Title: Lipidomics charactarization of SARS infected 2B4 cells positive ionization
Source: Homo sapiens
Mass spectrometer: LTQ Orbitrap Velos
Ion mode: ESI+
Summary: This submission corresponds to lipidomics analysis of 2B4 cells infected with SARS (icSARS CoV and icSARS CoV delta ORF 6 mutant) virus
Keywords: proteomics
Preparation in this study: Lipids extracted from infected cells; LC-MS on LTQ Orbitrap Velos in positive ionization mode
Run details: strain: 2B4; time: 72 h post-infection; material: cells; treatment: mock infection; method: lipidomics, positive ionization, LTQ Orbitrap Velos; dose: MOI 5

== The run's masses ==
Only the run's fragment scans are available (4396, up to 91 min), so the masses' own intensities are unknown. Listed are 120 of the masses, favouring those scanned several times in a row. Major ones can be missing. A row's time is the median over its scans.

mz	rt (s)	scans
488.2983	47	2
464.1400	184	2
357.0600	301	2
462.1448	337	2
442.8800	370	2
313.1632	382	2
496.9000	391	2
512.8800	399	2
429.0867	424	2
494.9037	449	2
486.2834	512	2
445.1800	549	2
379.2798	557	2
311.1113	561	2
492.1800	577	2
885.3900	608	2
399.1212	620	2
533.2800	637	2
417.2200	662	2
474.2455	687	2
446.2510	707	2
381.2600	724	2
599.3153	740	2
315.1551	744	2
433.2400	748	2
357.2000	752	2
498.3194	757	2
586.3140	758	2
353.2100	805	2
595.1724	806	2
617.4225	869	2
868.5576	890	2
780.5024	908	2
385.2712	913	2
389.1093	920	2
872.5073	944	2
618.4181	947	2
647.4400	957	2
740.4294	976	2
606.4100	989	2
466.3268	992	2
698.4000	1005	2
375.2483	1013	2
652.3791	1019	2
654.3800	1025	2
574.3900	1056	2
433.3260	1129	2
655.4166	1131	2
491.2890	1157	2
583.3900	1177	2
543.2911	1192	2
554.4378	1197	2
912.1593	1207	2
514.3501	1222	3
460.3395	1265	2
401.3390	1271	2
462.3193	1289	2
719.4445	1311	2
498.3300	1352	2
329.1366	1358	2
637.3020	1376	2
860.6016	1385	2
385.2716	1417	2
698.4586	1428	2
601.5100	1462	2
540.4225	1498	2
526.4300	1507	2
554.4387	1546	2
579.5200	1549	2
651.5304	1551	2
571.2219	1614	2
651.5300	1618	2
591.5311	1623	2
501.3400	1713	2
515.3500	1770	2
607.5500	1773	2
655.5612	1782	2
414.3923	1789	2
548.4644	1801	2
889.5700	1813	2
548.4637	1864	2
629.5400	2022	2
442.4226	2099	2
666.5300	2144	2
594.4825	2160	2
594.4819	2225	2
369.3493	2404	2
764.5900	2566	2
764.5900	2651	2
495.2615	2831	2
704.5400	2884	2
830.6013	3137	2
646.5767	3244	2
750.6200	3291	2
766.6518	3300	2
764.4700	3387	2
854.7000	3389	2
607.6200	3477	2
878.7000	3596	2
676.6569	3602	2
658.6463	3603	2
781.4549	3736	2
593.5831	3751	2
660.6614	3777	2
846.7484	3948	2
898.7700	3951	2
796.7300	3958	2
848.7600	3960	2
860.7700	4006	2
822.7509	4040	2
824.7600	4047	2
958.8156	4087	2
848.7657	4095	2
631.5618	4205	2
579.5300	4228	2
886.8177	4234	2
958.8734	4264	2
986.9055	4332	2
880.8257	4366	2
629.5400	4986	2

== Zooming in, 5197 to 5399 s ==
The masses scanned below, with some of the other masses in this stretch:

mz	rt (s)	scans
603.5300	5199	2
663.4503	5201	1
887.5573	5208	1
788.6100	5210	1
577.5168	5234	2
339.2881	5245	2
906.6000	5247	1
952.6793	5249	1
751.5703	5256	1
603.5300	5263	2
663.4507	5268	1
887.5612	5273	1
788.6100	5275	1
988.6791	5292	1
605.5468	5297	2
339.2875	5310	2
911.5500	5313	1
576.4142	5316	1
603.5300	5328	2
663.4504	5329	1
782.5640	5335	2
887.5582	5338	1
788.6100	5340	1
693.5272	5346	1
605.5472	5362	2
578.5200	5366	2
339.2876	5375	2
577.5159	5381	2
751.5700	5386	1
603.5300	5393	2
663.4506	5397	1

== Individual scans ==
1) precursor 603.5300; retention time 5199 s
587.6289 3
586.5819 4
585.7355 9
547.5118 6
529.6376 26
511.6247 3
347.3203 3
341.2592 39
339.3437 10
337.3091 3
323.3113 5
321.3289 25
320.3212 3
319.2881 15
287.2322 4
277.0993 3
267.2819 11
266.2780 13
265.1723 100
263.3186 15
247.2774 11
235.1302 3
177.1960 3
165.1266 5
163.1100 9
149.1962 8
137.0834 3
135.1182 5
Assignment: Composition C39H71O4+; not identified further. This scan alone may not settle the call. Some main peaks are unassigned, so the spectrum may be mixed.

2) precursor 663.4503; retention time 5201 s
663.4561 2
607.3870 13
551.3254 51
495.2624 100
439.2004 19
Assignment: [M+H]+ of C42H63O4P; probably Tris(2,4-di-tert-butylphenyl)phosphate, CC(C)(C)c1ccc(OP(=O)(Oc2ccc(C(C)(C)C)cc2C(C)(C)C)Oc2ccc(C(C)(C)C)cc2C(C)(C)C)c(C(C)(C)C)c1 or a near isomer. (p = 0.75). Likely class: Organic phosphoric acids and derivatives.
Annotated peaks:
- m/z 439.2004 C26H32O4P+
- m/z 495.2624 C30H40O4P+
- m/z 551.3254 C34H48O4P+
- m/z 607.3870 C38H56O4P+ loss of C4H8
- m/z 663.4561 C42H64O4P+ (precursor)
Candidates for C42H63O4P [M+H]+, with the chance of each:
- Tris(2,4-di-tert-butylphenyl)phosphate, CC(C)(C)c1ccc(OP(=O)(Oc2ccc(C(C)(C)C)cc2C(C)(C)C)Oc2ccc(C(C)(C)C)cc2C(C)(C)C)c(C(C)(C)C)c1, p=0.43
- tris(3,5-ditert-butylphenyl) phosphate, CC(C)(C)c1cc(OP(=O)(Oc2cc(C(C)(C)C)cc(C(C)(C)C)c2)Oc2cc(C(C)(C)C)cc(C(C)(C)C)c2)cc(C(C)(C)C)c1, p=0.04
- none of these, p=0.53

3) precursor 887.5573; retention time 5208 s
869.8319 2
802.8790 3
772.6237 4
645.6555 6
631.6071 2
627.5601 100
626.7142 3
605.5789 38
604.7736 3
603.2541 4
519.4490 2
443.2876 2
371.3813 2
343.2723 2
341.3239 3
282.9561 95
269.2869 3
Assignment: Best ion formula, uncertain: C47H84O13P+. This scan alone may not settle the call.

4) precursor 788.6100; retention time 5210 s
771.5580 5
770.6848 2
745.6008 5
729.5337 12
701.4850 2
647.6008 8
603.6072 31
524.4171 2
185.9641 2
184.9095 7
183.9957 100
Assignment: Best ion formula, uncertain: C44H87NO8P+. This scan alone may not settle the call.

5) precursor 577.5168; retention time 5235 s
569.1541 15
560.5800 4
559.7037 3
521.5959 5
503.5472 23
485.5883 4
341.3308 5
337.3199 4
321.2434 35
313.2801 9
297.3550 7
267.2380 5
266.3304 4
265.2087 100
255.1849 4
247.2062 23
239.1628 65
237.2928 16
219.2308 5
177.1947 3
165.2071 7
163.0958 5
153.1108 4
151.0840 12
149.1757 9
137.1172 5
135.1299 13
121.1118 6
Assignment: Best ion formula, uncertain: C37H69O4+. This scan alone may not settle the call.

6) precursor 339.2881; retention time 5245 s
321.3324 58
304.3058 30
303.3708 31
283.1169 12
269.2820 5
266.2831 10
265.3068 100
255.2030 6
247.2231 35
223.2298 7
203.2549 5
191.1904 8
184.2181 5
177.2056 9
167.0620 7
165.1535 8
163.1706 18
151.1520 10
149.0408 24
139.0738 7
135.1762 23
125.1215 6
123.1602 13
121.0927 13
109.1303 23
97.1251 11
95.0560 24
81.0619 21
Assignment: Composition C21H39O3+; not identified further. This scan alone may not settle the call. Some main peaks are unassigned, so the spectrum may be mixed.

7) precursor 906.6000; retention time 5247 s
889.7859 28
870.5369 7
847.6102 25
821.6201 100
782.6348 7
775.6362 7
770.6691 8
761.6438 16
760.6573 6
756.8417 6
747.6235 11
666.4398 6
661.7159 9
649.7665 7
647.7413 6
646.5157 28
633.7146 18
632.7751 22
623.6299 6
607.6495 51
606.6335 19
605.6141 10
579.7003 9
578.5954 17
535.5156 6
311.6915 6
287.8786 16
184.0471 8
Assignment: Best ion formula, uncertain: C47H89NO13P+. This ion alone may not settle the call.

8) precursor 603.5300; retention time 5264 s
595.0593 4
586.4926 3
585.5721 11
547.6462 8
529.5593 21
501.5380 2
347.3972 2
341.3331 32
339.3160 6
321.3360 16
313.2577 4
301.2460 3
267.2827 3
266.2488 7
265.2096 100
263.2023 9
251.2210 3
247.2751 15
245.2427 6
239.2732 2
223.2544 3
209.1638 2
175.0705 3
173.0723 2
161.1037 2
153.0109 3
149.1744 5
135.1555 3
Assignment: Composition C39H71O4+; not identified further. This scan alone may not settle the call. Some main peaks are unassigned, so the spectrum may be mixed.

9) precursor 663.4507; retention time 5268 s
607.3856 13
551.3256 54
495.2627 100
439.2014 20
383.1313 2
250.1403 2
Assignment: [M+H]+ of C42H63O4P; probably Tris(2,4-di-tert-butylphenyl)phosphate, CC(C)(C)c1ccc(OP(=O)(Oc2ccc(C(C)(C)C)cc2C(C)(C)C)Oc2ccc(C(C)(C)C)cc2C(C)(C)C)c(C(C)(C)C)c1 or a near isomer. (p = 0.75). Likely class: Organic phosphoric acids and derivatives.
Annotated peaks:
- m/z 439.2014 C26H32O4P+
- m/z 495.2627 C30H40O4P+
- m/z 551.3256 C34H48O4P+
Candidates for C42H63O4P [M+H]+, with the chance of each:
- Tris(2,4-di-tert-butylphenyl)phosphate, CC(C)(C)c1ccc(OP(=O)(Oc2ccc(C(C)(C)C)cc2C(C)(C)C)Oc2ccc(C(C)(C)C)cc2C(C)(C)C)c(C(C)(C)C)c1, p=0.43
- tris(3,5-ditert-butylphenyl) phosphate, CC(C)(C)c1cc(OP(=O)(Oc2cc(C(C)(C)C)cc(C(C)(C)C)c2)Oc2cc(C(C)(C)C)cc(C(C)(C)C)c2)cc(C(C)(C)C)c1, p=0.04
- none of these, p=0.53

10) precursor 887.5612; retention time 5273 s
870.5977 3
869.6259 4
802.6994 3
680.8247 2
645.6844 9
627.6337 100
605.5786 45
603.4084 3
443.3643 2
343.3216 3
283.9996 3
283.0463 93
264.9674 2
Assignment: Best ion formula, uncertain: C47H84O13P+. This scan alone may not settle the call.

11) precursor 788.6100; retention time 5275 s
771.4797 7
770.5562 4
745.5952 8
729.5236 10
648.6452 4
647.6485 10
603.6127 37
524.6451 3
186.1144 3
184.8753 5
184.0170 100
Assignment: Best ion formula, uncertain: C44H87NO8P+. This scan alone may not settle the call.

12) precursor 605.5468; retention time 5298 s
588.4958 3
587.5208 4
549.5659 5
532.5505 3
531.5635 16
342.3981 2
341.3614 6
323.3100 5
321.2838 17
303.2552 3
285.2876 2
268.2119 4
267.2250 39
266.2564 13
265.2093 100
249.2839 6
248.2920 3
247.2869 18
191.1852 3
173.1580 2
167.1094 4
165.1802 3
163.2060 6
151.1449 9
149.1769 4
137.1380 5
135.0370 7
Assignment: Composition C39H73O4+; not identified further. This scan alone may not settle the call. Some main peaks are unassigned, so the spectrum may be mixed.

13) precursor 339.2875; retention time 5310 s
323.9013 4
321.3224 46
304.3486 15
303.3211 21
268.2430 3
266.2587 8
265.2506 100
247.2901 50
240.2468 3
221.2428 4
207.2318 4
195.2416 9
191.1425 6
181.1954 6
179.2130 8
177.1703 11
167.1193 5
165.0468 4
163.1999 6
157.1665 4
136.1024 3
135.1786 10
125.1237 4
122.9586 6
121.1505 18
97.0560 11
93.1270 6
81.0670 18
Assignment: Ion C21H39O3+, likely [M+H]+ of C21H38O3; structure open. Some main peaks are unassigned, so the spectrum may be mixed.

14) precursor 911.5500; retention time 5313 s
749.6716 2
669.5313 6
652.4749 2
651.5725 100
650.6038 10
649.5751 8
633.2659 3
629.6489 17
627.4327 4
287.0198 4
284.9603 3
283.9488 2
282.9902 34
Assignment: Best ion formula, uncertain: C49H82O13P+. What was isolated is the M+2 isotope of that ion.

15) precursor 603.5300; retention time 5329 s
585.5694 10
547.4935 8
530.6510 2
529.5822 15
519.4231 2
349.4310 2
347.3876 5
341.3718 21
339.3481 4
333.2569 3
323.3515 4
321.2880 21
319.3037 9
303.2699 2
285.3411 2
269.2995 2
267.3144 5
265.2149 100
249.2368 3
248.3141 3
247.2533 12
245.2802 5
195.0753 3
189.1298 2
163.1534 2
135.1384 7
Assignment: Ion C39H71O4+, likely [M+H-H2O]+ of C39H72O5; structure open. (p = 0.90). Likely class: Glycerolipids. This scan alone may not settle the call.
Annotated peaks:
- m/z 265.2149 C17H29O2+

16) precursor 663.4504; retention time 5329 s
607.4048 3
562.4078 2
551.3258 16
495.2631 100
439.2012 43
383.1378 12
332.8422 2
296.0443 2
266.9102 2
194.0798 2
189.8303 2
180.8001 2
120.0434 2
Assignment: [M+H]+ of C42H63O4P; probably Tris(2,4-di-tert-butylphenyl)phosphate, CC(C)(C)c1ccc(OP(=O)(Oc2ccc(C(C)(C)C)cc2C(C)(C)C)Oc2ccc(C(C)(C)C)cc2C(C)(C)C)c(C(C)(C)C)c1 or a near isomer. (p = 0.82). Likely class: Organic phosphoric acids and derivatives.
Annotated peaks:
- m/z 383.1378 C22H24O4P+
- m/z 439.2012 C26H32O4P+
- m/z 495.2631 C30H40O4P+
- m/z 551.3258 C34H48O4P+
Candidates for C42H63O4P [M+H]+, with the chance of each:
- Tris(2,4-di-tert-butylphenyl)phosphate, CC(C)(C)c1ccc(OP(=O)(Oc2ccc(C(C)(C)C)cc2C(C)(C)C)Oc2ccc(C(C)(C)C)cc2C(C)(C)C)c(C(C)(C)C)c1, p=0.43
- tris(3,5-ditert-butylphenyl) phosphate, CC(C)(C)c1cc(OP(=O)(Oc2cc(C(C)(C)C)cc(C(C)(C)C)c2)Oc2cc(C(C)(C)C)cc(C(C)(C)C)c2)cc(C(C)(C)C)c1, p=0.03
- none of these, p=0.54

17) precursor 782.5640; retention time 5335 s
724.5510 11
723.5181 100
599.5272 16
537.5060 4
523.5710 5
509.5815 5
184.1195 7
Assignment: Likely the lipid PC 36:4 (C44H80NO8P, [M+H]+). This scan alone may not settle the call. (p = 0.81).
Annotated peaks:
- m/z 723.5181 C41H74NO7P+•

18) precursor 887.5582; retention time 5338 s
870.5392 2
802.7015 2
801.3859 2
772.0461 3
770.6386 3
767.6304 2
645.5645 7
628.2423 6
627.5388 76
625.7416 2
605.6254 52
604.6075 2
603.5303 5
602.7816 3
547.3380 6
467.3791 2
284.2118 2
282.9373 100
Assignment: Best ion formula, uncertain: C47H84O13P+.

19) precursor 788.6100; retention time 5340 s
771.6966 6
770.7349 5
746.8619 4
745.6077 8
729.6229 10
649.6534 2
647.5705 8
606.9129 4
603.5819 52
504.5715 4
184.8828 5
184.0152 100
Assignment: A weak lead: PC 36:1, C44H86NO8P, [M+H]+. This scan alone may not settle the call. (p = 0.52).
Annotated peaks:
- m/z 184.0152 C7H7NO3P+
- m/z 603.5819 C37H80O3P+
- m/z 647.5705 C38H80O5P+
- m/z 745.6077 C43H86O7P+ loss of HNCO

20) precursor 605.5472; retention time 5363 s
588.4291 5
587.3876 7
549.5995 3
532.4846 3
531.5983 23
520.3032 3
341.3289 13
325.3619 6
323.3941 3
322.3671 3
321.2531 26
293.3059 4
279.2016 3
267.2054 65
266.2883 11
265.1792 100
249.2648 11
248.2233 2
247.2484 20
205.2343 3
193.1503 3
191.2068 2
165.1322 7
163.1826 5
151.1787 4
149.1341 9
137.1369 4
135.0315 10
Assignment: Best ion formula, uncertain: C39H73O4+.

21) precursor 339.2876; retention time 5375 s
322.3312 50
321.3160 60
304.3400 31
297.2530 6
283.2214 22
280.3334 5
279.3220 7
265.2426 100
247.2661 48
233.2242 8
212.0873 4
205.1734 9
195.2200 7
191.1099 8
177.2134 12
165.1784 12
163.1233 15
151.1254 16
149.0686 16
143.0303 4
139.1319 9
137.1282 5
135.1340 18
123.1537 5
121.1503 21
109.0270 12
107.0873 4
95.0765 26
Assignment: Composition C21H39O3+; not identified further. This scan alone may not settle the call. Some main peaks are unassigned, so the spectrum may be mixed.

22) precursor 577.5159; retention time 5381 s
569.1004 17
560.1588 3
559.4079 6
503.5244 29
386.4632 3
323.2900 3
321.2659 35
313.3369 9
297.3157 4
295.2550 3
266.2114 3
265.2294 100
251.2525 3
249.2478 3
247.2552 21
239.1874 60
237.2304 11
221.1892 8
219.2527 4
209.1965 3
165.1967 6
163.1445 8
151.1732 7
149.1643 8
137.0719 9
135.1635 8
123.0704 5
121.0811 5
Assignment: Composition C37H69O4+; not identified further. This scan alone may not settle the call. Some main peaks are unassigned, so the spectrum may be mixed.

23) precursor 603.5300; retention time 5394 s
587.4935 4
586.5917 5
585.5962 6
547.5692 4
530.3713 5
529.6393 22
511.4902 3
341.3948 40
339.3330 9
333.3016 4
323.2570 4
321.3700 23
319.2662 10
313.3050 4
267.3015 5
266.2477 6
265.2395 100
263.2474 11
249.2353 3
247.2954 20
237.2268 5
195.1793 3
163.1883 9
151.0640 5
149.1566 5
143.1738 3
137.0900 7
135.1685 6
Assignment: Composition C39H71O4+; not identified further. This scan alone may not settle the call. Some main peaks are unassigned, so the spectrum may be mixed.

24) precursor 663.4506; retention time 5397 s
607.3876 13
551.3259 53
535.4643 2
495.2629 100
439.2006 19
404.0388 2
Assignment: [M+H]+ of C42H63O4P; probably Tris(2,4-di-tert-butylphenyl)phosphate, CC(C)(C)c1ccc(OP(=O)(Oc2ccc(C(C)(C)C)cc2C(C)(C)C)Oc2ccc(C(C)(C)C)cc2C(C)(C)C)c(C(C)(C)C)c1 or a near isomer. (p = 0.75). Likely class: Organic phosphoric acids and derivatives.
Annotated peaks:
- m/z 439.2006 C26H32O4P+
- m/z 495.2629 C30H40O4P+
- m/z 551.3259 C34H48O4P+
- m/z 607.3876 C38H56O4P+ loss of C4H8
Candidates for C42H63O4P [M+H]+, with the chance of each:
- Tris(2,4-di-tert-butylphenyl)phosphate, CC(C)(C)c1ccc(OP(=O)(Oc2ccc(C(C)(C)C)cc2C(C)(C)C)Oc2ccc(C(C)(C)C)cc2C(C)(C)C)c(C(C)(C)C)c1, p=0.43
- tris(3,5-ditert-butylphenyl) phosphate, CC(C)(C)c1cc(OP(=O)(Oc2cc(C(C)(C)C)cc(C(C)(C)C)c2)Oc2cc(C(C)(C)C)cc(C(C)(C)C)c2)cc(C(C)(C)C)c1, p=0.04
- none of these, p=0.53

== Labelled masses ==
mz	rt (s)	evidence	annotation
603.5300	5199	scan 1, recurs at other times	probably C39H71O4+ (the spectrum may be mixed) (perhaps background, or a peak's tail)
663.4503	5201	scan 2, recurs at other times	likely Tris(2,4-di-tert-butylphenyl)phosphate or an isomer, C42H63O4P [M+H]+, usually a lab contaminant (perhaps background, or a peak's tail)
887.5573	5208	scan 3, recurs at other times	tentatively C47H84O13P+ (perhaps background, or a peak's tail)
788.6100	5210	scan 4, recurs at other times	tentatively C44H87NO8P+ (perhaps background, or a peak's tail)
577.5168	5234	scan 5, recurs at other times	tentatively C37H69O4+ (perhaps background, or a peak's tail)
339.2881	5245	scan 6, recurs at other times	probably C21H39O3+ (the spectrum may be mixed) (perhaps background, or a peak's tail)
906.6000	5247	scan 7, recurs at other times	tentatively C47H89NO13P+ (perhaps background, or a peak's tail)
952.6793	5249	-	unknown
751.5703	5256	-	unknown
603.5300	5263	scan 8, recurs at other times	probably C39H71O4+ (the spectrum may be mixed) (perhaps background, or a peak's tail)
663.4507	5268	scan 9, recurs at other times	likely Tris(2,4-di-tert-butylphenyl)phosphate or an isomer, C42H63O4P [M+H]+, usually a lab contaminant (perhaps background, or a peak's tail)
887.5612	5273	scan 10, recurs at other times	tentatively C47H84O13P+ (perhaps background, or a peak's tail)
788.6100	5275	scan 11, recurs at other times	tentatively C44H87NO8P+ (perhaps background, or a peak's tail)
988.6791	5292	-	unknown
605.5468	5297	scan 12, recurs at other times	probably C39H73O4+ (the spectrum may be mixed) (perhaps background, or a peak's tail)
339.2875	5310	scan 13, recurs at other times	probably C21H38O3 [M+H]+ (the spectrum may be mixed) (perhaps background, or a peak's tail)
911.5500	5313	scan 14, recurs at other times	perhaps an isotope peak of C49H82O13P+ (perhaps background, or a peak's tail)
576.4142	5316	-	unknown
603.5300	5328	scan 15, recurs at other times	probably C39H72O5 [M+H-H2O]+ (perhaps background, or a peak's tail)
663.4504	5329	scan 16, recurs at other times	likely Tris(2,4-di-tert-butylphenyl)phosphate or an isomer, C42H63O4P [M+H]+, usually a lab contaminant (perhaps background, or a peak's tail)
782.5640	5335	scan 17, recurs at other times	likely PC 36:4, C44H80NO8P [M+H]+ (perhaps background, or a peak's tail)
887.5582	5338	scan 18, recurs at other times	tentatively C47H84O13P+ (perhaps background, or a peak's tail)
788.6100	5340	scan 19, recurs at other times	tentatively PC 36:1, C44H86NO8P [M+H]+ (perhaps background, or a peak's tail)
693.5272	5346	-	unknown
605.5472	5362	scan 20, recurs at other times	tentatively C39H73O4+ (perhaps background, or a peak's tail)
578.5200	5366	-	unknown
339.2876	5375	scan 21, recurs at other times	probably C21H39O3+ (the spectrum may be mixed) (perhaps background, or a peak's tail)
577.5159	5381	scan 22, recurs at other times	probably C37H69O4+ (the spectrum may be mixed) (perhaps background, or a peak's tail)
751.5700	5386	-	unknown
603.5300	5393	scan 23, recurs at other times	probably C39H71O4+ (the spectrum may be mixed) (perhaps background, or a peak's tail)
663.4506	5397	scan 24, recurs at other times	likely Tris(2,4-di-tert-butylphenyl)phosphate or an isomer, C42H63O4P [M+H]+, usually a lab contaminant (perhaps background, or a peak's tail)